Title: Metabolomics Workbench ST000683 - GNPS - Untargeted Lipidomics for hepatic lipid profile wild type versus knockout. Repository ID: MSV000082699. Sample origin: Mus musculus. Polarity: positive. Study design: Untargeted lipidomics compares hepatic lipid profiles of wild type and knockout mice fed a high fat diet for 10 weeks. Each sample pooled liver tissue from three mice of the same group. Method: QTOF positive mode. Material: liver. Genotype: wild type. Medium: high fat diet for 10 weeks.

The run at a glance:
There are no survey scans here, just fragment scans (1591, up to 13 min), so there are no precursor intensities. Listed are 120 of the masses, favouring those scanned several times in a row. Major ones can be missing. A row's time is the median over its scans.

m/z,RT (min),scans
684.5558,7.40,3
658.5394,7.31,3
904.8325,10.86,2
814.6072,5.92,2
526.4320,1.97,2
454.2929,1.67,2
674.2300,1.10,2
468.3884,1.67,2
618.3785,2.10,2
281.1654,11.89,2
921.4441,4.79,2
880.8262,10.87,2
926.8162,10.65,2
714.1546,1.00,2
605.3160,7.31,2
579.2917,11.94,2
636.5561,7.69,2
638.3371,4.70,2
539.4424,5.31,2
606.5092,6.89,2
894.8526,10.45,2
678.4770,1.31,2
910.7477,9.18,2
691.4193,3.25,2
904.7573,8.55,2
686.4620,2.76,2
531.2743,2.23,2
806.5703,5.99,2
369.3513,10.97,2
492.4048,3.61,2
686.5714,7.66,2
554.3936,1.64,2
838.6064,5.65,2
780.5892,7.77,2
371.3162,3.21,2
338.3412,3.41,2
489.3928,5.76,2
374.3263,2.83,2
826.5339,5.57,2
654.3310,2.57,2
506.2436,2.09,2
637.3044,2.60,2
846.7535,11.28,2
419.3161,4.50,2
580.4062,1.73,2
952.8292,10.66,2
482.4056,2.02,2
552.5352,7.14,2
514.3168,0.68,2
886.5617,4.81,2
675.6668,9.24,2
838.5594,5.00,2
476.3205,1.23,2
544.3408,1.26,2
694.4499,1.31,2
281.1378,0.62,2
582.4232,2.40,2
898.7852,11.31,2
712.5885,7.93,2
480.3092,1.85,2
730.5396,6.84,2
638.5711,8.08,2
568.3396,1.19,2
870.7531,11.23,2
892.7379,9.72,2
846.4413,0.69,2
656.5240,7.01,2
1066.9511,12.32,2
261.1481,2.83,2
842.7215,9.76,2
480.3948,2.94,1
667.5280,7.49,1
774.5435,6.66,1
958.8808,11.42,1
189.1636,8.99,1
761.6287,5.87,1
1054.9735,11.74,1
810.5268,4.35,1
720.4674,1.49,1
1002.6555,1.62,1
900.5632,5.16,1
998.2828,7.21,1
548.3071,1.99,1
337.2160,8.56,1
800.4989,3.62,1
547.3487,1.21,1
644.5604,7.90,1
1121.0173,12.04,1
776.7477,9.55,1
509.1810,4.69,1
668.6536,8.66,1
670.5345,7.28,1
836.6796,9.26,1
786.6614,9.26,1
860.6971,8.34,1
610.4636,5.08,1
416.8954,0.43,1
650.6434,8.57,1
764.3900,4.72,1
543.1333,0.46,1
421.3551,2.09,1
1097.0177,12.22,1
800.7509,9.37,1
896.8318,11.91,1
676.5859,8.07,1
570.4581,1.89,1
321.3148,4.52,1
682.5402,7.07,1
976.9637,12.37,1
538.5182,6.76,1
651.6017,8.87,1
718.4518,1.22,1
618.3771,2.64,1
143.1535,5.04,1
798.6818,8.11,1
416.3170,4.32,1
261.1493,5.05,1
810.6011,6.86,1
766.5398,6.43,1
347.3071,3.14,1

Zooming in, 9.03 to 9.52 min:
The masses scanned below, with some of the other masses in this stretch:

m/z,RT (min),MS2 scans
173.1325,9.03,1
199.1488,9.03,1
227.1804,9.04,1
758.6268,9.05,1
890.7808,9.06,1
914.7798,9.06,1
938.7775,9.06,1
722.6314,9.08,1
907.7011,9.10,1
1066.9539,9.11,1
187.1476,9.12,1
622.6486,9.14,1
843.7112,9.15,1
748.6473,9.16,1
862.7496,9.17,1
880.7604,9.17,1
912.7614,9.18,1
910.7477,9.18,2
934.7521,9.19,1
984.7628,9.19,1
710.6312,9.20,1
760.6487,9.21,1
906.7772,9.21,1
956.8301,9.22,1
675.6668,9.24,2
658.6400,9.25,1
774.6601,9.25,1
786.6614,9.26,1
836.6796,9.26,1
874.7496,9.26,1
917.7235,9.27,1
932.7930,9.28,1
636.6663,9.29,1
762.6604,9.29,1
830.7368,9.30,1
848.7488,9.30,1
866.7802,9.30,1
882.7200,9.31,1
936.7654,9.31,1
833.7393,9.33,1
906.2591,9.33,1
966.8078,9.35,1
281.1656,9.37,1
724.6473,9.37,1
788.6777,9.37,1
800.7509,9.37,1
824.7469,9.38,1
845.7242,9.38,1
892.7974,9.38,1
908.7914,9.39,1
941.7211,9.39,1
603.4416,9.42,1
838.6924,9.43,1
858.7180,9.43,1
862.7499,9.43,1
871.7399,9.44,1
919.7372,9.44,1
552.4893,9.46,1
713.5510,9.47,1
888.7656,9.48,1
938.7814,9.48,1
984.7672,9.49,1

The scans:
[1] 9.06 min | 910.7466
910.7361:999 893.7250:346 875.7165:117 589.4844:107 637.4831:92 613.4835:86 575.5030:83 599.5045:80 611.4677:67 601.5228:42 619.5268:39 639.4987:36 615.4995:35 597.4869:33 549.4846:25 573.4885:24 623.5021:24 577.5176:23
The ion is C55H101NNaO7+. This ion alone may not settle the call.
Fragment ions:
- 589.4844 C37H65O5+
- 601.5228 C39H69O4+
- 611.4677 C37H64NaO5+
- 623.5021 C39H68NaO4+
- 637.4831 C39H66NaO5+
- 639.4987 C39H68NaO5+
- 893.7250 C55H98NaO7+ (loss of NH3)
- 910.7361 C55H101NNaO7+ (precursor)

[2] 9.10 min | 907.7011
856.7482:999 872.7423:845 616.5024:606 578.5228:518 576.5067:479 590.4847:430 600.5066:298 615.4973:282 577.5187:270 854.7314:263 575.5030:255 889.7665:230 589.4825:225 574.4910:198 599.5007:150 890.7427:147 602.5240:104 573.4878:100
The ion is C55H96NaO8+. This ion alone may not settle the call.

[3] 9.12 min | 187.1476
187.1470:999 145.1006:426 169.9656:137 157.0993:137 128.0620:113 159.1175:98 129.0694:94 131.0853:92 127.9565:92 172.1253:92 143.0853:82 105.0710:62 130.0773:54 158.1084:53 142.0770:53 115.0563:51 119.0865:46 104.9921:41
The ion is C14H19+.
Fragment ions:
- 119.0865 C9H11+ (loss of C5H8)
- 129.0694 C10H9+ (loss of C4H10)
- 130.0773 C10H10+•
- 131.0853 C10H11+ (loss of C4H8)
- 143.0853 C11H11+ (loss of C3H8)
- 145.1006 C11H13+ (loss of C3H6)
- 158.1084 C12H14+•
- 159.1175 C12H15+ (loss of C2H4)
- 172.1253 C13H16+•
- 187.1470 C14H19+ (precursor)

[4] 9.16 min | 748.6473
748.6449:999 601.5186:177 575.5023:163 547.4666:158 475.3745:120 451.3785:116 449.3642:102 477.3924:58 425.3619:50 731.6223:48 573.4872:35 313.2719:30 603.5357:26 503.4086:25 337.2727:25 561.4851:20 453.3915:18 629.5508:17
triacylglycerol; TG 43:3; C46H82O6; [M+NH4]+. Only the total of carbons and double bonds is known.
Fragment ions:
- 313.2719 C19H37O3+
- 337.2727 C21H37O3+
- 425.3619 C26H49O4+
- 449.3642 C28H49O4+
- 451.3785 C28H51O4+
- 453.3915 C28H53O4+
- 477.3924 C30H53O4+
- 503.4086 C32H55O4+
- 561.4851 C36H65O4+
- 573.4872 C37H65O4+
- 575.5023 C37H67O4+
- 601.5186 C39H69O4+
- 603.5357 C39H71O4+
- 629.5508 C41H73O4+
- 731.6223 C46H83O6+ (loss of NH3)
- 748.6449 C46H86NO6+ (precursor)

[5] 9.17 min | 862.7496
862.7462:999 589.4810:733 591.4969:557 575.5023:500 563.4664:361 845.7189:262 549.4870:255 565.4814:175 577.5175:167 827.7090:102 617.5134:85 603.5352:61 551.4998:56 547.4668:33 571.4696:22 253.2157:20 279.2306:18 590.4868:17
Ion C53H100NO7+, likely [M+NH4]+ of C53H96O7; structure open. Likely class: Glycerolipids.
Fragment ions:
- 549.4870 C35H65O4+
- 563.4664 C35H63O5+
- 565.4814 C35H65O5+
- 575.5023 C37H67O4+
- 577.5175 C37H69O4+
- 589.4810 C37H65O5+
- 591.4969 C37H67O5+
- 603.5352 C39H71O4+
- 617.5134 C39H69O5+
- 827.7090 C53H95O6+ (loss of H2O + NH3)
- 845.7189 C53H97O7+ (loss of NH3)
- 862.7462 C53H100NO7+ (precursor)

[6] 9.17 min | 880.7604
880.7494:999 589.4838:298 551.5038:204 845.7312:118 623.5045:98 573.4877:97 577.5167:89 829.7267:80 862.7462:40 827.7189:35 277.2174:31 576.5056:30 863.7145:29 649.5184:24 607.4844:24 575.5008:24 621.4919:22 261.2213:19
The ion is C53H102NO8+.

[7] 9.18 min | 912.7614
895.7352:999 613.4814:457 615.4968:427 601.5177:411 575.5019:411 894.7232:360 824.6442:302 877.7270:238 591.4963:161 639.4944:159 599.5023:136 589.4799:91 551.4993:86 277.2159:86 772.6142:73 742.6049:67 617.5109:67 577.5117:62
Ion formula probably C57H102NO7+.
Fragment ions:
- 277.2159 C18H29O2+
- 575.5019 C37H67O4+
- 589.4799 C37H65O5+
- 591.4963 C37H67O5+
- 599.5023 C39H67O4+
- 601.5177 C39H69O4+
- 613.4814 C39H65O5+
- 615.4968 C39H67O5+
- 617.5109 C39H69O5+
- 639.4944 C41H67O5+
- 877.7270 C57H97O6+ (loss of H2O + NH3)
- 895.7352 C57H99O7+ (loss of NH3)

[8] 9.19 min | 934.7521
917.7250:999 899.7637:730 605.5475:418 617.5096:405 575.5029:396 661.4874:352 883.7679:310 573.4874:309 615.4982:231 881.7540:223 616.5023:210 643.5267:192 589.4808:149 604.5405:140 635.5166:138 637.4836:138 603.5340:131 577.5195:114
The ion is C57H101NNaO7+. This ion alone may not settle the call.
Fragment ions:
- 604.5405 C40H71NNaO+
- 617.5096 C37H70NaO5+
- 881.7540 C57H101O6+ (loss of NNaO)
- 917.7250 C57H98NaO7+ (loss of NH3)

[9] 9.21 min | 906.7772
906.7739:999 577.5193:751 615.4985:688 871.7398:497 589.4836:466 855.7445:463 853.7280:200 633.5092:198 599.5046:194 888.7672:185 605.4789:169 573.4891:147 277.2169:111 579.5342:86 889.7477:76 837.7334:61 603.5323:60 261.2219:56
The ion is C55H104NO8+.
Fragment ions:
- 261.2219 C18H29O+
- 277.2169 C18H29O2+
- 573.4891 C37H65O4+
- 577.5193 C37H69O4+
- 579.5342 C37H71O4+
- 589.4836 C37H65O5+
- 603.5323 C39H71O4+
- 605.4789 C37H65O6+
- 633.5092 C39H69O6+
- 853.7280 C55H97O6+ (loss of 2 H2O + NH3)
- 871.7398 C55H99O7+ (loss of H2O + NH3)
- 888.7672 C55H102NO7+ (loss of H2O)
- 889.7477 C55H101O8+ (loss of NH3)
- 906.7739 C55H104NO8+ (precursor)

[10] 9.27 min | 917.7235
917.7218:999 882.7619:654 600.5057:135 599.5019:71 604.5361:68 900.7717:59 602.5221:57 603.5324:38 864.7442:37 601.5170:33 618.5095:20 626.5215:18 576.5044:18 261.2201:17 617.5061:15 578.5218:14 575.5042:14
The ion is C57H98NaO7+. This ion alone may not settle the call.

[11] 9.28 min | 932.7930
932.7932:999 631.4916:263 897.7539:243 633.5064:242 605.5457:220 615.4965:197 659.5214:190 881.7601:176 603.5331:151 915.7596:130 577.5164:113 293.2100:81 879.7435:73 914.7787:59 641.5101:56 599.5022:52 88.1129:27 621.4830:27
Ion formula probably C57H106NO8+.
Fragment ions:
- 293.2100 C18H29O3+
- 577.5164 C37H69O4+
- 599.5022 C39H67O4+
- 603.5331 C39H71O4+
- 615.4965 C39H67O5+
- 631.4916 C39H67O6+
- 633.5064 C39H69O6+
- 659.5214 C41H71O6+
- 879.7435 C57H99O6+ (loss of 2 H2O + NH3)
- 897.7539 C57H101O7+ (loss of H2O + NH3)
- 914.7787 C57H104NO7+ (loss of H2O)
- 915.7596 C57H103O8+ (loss of NH3)
- 932.7932 C57H106NO8+ (precursor)

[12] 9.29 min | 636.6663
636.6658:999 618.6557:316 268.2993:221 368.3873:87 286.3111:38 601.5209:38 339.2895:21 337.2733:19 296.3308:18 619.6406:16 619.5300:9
Tentatively N-[(2S,3R)-3-hydroxyoctadecan-2-yl]tetracosanamide, CCCCCCCCCCCCCCCCCCCCCCCC(=O)NC(C)C(O)CCCCCCCCCCCCCCC or a related isomer (C42H85NO2, [M+H]+).
Fragment ions:
- 268.2993 C18H38N+
- 286.3111 C18H40NO+
- 296.3308 C20H42N+
- 368.3873 C24H50NO+
- 618.6557 C42H84NO+ (loss of H2O)
- 619.6406 C42H83O2+ (loss of NH3)
- 636.6658 C42H86NO2+ (precursor)

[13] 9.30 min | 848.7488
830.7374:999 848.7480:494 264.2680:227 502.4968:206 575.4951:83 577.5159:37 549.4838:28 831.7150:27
Ion formula probably C56H98NO4+.
Fragment ions:
- 264.2680 C18H34N+
- 502.4968 C34H64NO+
- 830.7374 C56H96NO3+ (loss of H2O)
- 848.7480 C56H98NO4+ (precursor)
Structure candidates for C56H97NO4 [M+H]+, most likely first:
- CCC=CCC=CCC=CCC=CCC=CCC=CCCC(=O)OCC(NC(=O)CCCCCCCCCCCCCCC)C(O)C=CCCCCCCCCCCCCC (in silico) 0.15
- none of these 0.85

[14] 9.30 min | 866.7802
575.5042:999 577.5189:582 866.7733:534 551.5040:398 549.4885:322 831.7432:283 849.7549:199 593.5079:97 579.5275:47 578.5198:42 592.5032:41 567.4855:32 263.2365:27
Precursor loses NH3 to 849.7549, H2O + NH3 to 831.7432. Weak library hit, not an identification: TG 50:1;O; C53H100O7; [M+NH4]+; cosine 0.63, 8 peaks.

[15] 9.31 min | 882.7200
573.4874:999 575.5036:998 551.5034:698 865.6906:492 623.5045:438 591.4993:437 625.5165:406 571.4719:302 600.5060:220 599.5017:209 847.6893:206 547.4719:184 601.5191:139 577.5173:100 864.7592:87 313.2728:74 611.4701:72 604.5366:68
Precursor loses NH3 to 865.6906. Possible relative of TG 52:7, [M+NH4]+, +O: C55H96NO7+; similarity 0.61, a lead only.

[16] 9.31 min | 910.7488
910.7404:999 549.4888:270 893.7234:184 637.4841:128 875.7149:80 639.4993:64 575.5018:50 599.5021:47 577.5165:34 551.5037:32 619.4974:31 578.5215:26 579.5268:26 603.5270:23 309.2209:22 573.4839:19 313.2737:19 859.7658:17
Precursor loses NH3 to 893.7234, H2O + NH3 to 875.7149. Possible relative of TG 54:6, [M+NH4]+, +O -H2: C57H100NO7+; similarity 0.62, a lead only.

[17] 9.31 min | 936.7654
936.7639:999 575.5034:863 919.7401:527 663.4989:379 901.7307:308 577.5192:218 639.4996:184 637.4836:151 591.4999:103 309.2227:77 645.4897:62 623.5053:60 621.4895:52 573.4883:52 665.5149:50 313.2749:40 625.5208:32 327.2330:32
Ion formula probably C59H102NO7+.
Fragment ions:
- 309.2227 C22H29O+
- 313.2749 C19H37O3+
- 573.4883 C37H65O4+
- 575.5034 C37H67O4+
- 577.5192 C37H69O4+
- 591.4999 C37H67O5+
- 621.4895 C41H65O4+
- 623.5053 C41H67O4+
- 637.4836 C41H65O5+
- 639.4996 C41H67O5+
- 663.4989 C43H67O5+
- 665.5149 C43H69O5+
- 901.7307 C59H97O6+ (loss of H2O + NH3)
- 919.7401 C59H99O7+ (loss of NH3)
- 936.7639 C59H102NO7+ (precursor)

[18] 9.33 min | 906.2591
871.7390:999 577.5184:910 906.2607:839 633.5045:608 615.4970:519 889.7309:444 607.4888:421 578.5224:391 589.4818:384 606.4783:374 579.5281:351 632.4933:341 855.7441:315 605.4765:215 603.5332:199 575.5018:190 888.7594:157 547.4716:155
Reads as siloxane background ion. A better scan would help confirm this.

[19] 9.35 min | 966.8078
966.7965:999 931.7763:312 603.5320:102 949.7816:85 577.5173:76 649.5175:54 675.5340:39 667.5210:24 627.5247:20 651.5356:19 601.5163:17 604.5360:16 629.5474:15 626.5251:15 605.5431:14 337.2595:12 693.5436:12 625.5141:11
Precursor loses NH3 to 949.7816. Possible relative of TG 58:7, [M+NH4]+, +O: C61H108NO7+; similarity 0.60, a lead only.

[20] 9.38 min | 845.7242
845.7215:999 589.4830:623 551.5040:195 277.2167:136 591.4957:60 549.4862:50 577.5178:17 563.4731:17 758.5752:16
Ion formula probably C53H97O7+.
Fragment ions:
- 277.2167 C18H29O2+
- 549.4862 C35H65O4+
- 551.5040 C35H67O4+
- 589.4830 C37H65O5+
- 591.4957 C37H67O5+
- 845.7215 C53H97O7+ (precursor)

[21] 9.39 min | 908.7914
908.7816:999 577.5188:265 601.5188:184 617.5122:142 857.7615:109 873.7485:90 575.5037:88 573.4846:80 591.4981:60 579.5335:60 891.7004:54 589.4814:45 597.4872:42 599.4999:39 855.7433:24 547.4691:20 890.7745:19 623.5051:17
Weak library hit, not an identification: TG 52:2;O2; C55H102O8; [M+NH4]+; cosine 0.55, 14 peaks.

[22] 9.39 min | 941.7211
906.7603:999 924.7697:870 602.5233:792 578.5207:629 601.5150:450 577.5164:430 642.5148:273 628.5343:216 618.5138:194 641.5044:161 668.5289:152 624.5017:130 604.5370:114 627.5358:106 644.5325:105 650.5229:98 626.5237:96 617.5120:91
Ion formula probably C59H98NaO7+. This ion alone may not settle the call.

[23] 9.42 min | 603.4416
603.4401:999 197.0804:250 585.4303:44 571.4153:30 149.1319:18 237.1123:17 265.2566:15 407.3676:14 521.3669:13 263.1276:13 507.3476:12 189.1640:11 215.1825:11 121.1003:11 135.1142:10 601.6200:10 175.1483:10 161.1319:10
Precursor loses H2O to 585.4303, CH4O to 571.4153. Fragments with one fitting formula: 149.1319 C11H17+. Formula candidates: C37H63O4S+ 0.27.

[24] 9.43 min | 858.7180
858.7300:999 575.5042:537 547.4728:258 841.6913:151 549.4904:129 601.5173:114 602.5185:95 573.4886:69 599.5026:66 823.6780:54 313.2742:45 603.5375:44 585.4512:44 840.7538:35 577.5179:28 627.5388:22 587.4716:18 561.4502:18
Ion formula probably C53H96NO7+. Likely class: Glycerolipids.
Fragment ions:
- 313.2742 C19H37O3+
- 547.4728 C35H63O4+
- 573.4886 C37H65O4+
- 575.5042 C37H67O4+
- 577.5179 C37H69O4+
- 585.4512 C37H61O5+
- 599.5026 C39H67O4+
- 601.5173 C39H69O4+
- 603.5375 C39H71O4+
- 823.6780 C53H91O6+ (loss of H2O + NH3)
- 841.6913 C53H93O7+ (loss of NH3)

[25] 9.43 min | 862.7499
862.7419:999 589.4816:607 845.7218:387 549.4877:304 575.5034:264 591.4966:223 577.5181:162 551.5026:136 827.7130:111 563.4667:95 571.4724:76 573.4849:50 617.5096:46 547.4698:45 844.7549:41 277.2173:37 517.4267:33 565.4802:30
Precursor loses NH3 to 845.7218, H2O + NH3 to 827.7130.

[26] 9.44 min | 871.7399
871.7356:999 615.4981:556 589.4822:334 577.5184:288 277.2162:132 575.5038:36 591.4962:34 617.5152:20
Ion formula probably C55H99O7+.
Fragment ions:
- 277.2162 C18H29O2+
- 575.5038 C37H67O4+
- 577.5184 C37H69O4+
- 589.4822 C37H65O5+
- 591.4962 C37H67O5+
- 615.4981 C39H67O5+
- 871.7356 C55H99O7+ (precursor)

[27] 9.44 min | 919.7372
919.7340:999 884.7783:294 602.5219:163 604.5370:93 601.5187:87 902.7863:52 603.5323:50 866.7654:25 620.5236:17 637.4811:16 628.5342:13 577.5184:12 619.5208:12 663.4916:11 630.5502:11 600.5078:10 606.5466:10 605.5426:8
The ion is C57H100NaO7+. This ion alone may not settle the call.

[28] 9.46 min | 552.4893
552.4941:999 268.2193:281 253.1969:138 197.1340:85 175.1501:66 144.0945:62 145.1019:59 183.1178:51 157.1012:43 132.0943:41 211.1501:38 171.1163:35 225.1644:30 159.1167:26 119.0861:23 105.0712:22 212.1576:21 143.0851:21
Fragments with one fitting formula: 171.1163 C13H15+, 159.1167 C12H15+, 157.1012 C12H13+, 145.1019 C11H13+, 143.0851 C11H11+, 119.0861 C9H11+.

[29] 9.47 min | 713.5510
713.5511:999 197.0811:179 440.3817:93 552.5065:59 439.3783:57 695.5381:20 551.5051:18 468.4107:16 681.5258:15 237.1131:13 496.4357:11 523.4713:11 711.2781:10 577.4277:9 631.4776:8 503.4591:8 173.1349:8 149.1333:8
Ion formula probably C48H73O4+.
Fragment ions:
- 149.1333 C11H17+
- 197.0811 C10H13O4+
- 237.1131 C13H17O4+
- 439.3783 C27H51O4+
- 503.4591 C37H59+
- 523.4713 C33H63O4+
- 577.4277 C38H57O4+
- 681.5258 C47H69O3+ (loss of CH4O)
- 695.5381 C48H71O3+ (loss of H2O)
- 713.5511 C48H73O4+ (precursor)

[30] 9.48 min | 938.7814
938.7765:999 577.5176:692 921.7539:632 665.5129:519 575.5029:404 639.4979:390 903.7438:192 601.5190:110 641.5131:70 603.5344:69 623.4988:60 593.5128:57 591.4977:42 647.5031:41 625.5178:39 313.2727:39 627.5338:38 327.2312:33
Ion formula probably C59H104NO7+.
Fragment ions:
- 313.2727 C19H37O3+
- 327.2312 C22H31O2+
- 575.5029 C37H67O4+
- 577.5176 C37H69O4+
- 591.4977 C37H67O5+
- 593.5128 C37H69O5+
- 601.5190 C39H69O4+
- 603.5344 C39H71O4+
- 625.5178 C41H69O4+
- 627.5338 C41H71O4+
- 639.4979 C41H67O5+
- 641.5131 C41H69O5+
- 665.5129 C43H69O5+
- 903.7438 C59H99O6+ (loss of H2O + NH3)
- 921.7539 C59H101O7+ (loss of NH3)
- 938.7765 C59H104NO7+ (precursor)

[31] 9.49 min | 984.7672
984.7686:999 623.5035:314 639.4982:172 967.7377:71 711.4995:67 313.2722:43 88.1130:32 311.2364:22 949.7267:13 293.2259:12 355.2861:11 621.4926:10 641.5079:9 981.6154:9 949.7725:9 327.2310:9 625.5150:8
Precursor loses NH3 to 967.7377. Fragments with one fitting formula: 88.1130 C5H14N+.

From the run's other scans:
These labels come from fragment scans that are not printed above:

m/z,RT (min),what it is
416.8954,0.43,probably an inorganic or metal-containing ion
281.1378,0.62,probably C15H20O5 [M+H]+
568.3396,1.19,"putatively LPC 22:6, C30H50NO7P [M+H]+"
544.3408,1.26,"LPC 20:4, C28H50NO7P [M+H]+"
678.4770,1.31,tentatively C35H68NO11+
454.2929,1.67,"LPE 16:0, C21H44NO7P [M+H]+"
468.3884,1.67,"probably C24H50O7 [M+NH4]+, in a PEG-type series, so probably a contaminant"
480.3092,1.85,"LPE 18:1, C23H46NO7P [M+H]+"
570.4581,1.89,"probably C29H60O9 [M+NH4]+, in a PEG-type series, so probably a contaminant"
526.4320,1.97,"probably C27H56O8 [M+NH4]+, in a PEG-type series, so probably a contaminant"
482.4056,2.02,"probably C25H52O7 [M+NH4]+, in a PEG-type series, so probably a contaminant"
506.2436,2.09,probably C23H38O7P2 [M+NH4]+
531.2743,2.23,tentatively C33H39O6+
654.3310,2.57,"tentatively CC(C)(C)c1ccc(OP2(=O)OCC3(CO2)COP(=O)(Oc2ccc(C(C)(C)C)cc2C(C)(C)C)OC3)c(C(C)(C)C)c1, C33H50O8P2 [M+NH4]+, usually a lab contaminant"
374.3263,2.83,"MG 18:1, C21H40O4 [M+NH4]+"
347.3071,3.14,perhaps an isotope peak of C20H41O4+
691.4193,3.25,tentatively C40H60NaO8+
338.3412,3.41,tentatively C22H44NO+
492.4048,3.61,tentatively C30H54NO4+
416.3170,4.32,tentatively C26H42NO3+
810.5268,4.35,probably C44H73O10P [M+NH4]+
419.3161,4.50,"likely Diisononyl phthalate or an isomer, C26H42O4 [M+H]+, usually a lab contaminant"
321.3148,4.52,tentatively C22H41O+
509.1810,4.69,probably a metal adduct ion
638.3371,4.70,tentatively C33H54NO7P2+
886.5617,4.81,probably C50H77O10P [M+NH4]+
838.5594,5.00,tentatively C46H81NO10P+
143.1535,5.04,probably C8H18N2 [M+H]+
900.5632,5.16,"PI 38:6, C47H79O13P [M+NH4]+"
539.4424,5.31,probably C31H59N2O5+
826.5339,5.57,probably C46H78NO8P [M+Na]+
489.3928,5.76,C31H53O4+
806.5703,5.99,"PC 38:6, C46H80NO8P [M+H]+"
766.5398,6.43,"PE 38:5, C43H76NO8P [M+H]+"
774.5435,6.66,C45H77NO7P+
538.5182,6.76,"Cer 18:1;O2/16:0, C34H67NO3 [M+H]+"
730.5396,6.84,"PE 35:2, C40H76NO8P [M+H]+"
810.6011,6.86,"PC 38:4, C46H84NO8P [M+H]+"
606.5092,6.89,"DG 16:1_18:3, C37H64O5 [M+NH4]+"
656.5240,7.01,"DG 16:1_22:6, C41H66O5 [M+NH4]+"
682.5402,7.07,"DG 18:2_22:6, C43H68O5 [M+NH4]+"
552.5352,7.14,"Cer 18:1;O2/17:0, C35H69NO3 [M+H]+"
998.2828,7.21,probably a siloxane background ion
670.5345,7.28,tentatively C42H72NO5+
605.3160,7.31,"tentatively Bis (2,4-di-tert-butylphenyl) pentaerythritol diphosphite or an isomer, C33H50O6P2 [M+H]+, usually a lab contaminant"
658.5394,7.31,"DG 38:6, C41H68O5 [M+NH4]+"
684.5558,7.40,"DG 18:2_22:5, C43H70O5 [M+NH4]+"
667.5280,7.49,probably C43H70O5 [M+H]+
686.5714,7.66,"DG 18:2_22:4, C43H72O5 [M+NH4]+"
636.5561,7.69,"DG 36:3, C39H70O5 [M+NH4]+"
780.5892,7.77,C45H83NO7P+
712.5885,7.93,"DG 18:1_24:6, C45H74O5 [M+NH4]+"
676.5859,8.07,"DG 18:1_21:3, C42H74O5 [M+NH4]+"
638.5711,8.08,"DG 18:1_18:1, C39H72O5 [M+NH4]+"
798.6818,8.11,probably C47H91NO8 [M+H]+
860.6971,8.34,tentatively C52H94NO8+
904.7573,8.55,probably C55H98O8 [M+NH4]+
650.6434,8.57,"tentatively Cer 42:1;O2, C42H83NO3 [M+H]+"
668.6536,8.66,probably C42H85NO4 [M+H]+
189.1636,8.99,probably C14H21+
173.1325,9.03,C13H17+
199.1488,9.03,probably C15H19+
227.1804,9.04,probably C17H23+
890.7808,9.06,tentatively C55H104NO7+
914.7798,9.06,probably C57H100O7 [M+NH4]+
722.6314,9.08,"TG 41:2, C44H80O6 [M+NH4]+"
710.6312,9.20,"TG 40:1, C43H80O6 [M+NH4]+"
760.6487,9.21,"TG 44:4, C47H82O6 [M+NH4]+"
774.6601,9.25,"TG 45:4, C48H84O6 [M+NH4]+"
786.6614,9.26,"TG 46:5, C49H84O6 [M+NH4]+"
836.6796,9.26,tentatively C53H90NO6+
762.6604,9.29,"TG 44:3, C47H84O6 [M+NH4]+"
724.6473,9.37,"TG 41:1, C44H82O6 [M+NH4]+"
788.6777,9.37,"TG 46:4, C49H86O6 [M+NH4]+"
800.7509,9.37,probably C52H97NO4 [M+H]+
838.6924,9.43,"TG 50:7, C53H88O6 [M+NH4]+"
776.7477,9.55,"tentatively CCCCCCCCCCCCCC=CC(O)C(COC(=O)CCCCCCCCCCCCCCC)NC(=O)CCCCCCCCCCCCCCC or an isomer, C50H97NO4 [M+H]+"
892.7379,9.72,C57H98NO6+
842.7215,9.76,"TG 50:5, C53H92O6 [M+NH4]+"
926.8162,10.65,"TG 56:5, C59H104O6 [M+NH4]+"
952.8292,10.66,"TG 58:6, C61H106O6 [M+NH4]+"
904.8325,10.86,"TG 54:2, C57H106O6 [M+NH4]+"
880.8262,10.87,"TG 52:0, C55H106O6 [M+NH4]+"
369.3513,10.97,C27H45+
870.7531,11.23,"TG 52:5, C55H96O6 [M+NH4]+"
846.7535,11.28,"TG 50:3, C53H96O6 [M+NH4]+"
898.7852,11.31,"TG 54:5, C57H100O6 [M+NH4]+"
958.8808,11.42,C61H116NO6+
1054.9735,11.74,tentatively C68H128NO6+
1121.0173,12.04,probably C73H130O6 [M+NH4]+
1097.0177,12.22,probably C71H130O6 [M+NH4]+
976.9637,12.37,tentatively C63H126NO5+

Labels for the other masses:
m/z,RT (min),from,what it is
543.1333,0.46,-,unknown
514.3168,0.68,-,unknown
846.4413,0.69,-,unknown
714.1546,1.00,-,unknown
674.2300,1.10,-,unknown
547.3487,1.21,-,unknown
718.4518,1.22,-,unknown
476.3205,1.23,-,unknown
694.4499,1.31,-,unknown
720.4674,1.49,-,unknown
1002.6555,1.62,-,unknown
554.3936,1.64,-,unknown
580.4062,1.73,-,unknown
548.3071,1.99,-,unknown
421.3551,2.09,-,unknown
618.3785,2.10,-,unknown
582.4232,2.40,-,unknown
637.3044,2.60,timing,"probably [M+H]+ of the molecule that gives 654.3310 (C33H50O8P2), usually a lab contaminant"
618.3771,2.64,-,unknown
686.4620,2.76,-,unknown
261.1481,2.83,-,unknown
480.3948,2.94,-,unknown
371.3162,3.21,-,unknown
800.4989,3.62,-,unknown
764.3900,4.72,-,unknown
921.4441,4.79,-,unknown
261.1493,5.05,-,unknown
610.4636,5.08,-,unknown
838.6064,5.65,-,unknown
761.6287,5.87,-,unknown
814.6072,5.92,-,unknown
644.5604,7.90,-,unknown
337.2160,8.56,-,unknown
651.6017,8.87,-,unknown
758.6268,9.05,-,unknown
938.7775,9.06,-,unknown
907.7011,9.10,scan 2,probably C55H96NaO8+
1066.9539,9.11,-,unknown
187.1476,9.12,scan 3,C14H19+
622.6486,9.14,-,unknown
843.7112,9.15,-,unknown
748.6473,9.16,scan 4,"TG 43:3, C46H82O6 [M+NH4]+"
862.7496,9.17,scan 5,probably C53H96O7 [M+NH4]+
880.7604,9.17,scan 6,probably C53H102NO8+
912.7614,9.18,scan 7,tentatively C57H102NO7+
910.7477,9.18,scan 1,probably C55H101NNaO7+
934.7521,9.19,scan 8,probably C57H101NNaO7+
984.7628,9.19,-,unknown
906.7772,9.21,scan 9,C55H104NO8+
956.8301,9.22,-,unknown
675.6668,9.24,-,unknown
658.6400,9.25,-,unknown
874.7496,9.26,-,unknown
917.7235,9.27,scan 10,probably C57H98NaO7+
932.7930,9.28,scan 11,tentatively C57H106NO8+
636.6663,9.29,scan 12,"tentatively N-[(2S,3R)-3-hydroxyoctadecan-2-yl]tetracosanamide or an isomer, C42H85NO2 [M+H]+"
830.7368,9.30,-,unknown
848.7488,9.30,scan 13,tentatively C56H98NO4+
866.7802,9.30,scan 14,unknown
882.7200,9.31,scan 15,unknown
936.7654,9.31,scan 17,tentatively C59H102NO7+
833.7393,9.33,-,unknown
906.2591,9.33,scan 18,probably a siloxane background ion
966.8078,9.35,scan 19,unknown
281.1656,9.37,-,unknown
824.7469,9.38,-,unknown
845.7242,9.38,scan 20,tentatively C53H97O7+
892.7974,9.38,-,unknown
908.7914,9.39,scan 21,unknown
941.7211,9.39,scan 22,tentatively C59H98NaO7+
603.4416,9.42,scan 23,unknown
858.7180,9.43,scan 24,tentatively C53H96NO7+
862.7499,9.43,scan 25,unknown
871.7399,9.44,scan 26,tentatively C55H99O7+
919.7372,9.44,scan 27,probably C57H100NaO7+
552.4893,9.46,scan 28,unknown
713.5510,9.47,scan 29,tentatively C48H73O4+
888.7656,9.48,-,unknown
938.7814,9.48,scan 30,tentatively C59H104NO7+
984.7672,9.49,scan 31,unknown
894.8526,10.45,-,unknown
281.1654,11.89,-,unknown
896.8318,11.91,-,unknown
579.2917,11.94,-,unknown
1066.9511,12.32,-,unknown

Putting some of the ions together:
- At 2.57 min, 2 masses probably come from one molecule, tentatively CC(C)(C)c1ccc(OP2(=O)OCC3(CO2)COP(=O)(Oc2ccc(C(C)(C)C)cc2C(C)(C)C)OC3)c(C(C)(C)C)c1 (C33H50O8P2), usually a lab contaminant: 654.3310 [M+NH4]+ and 637.3044 [M+H]+.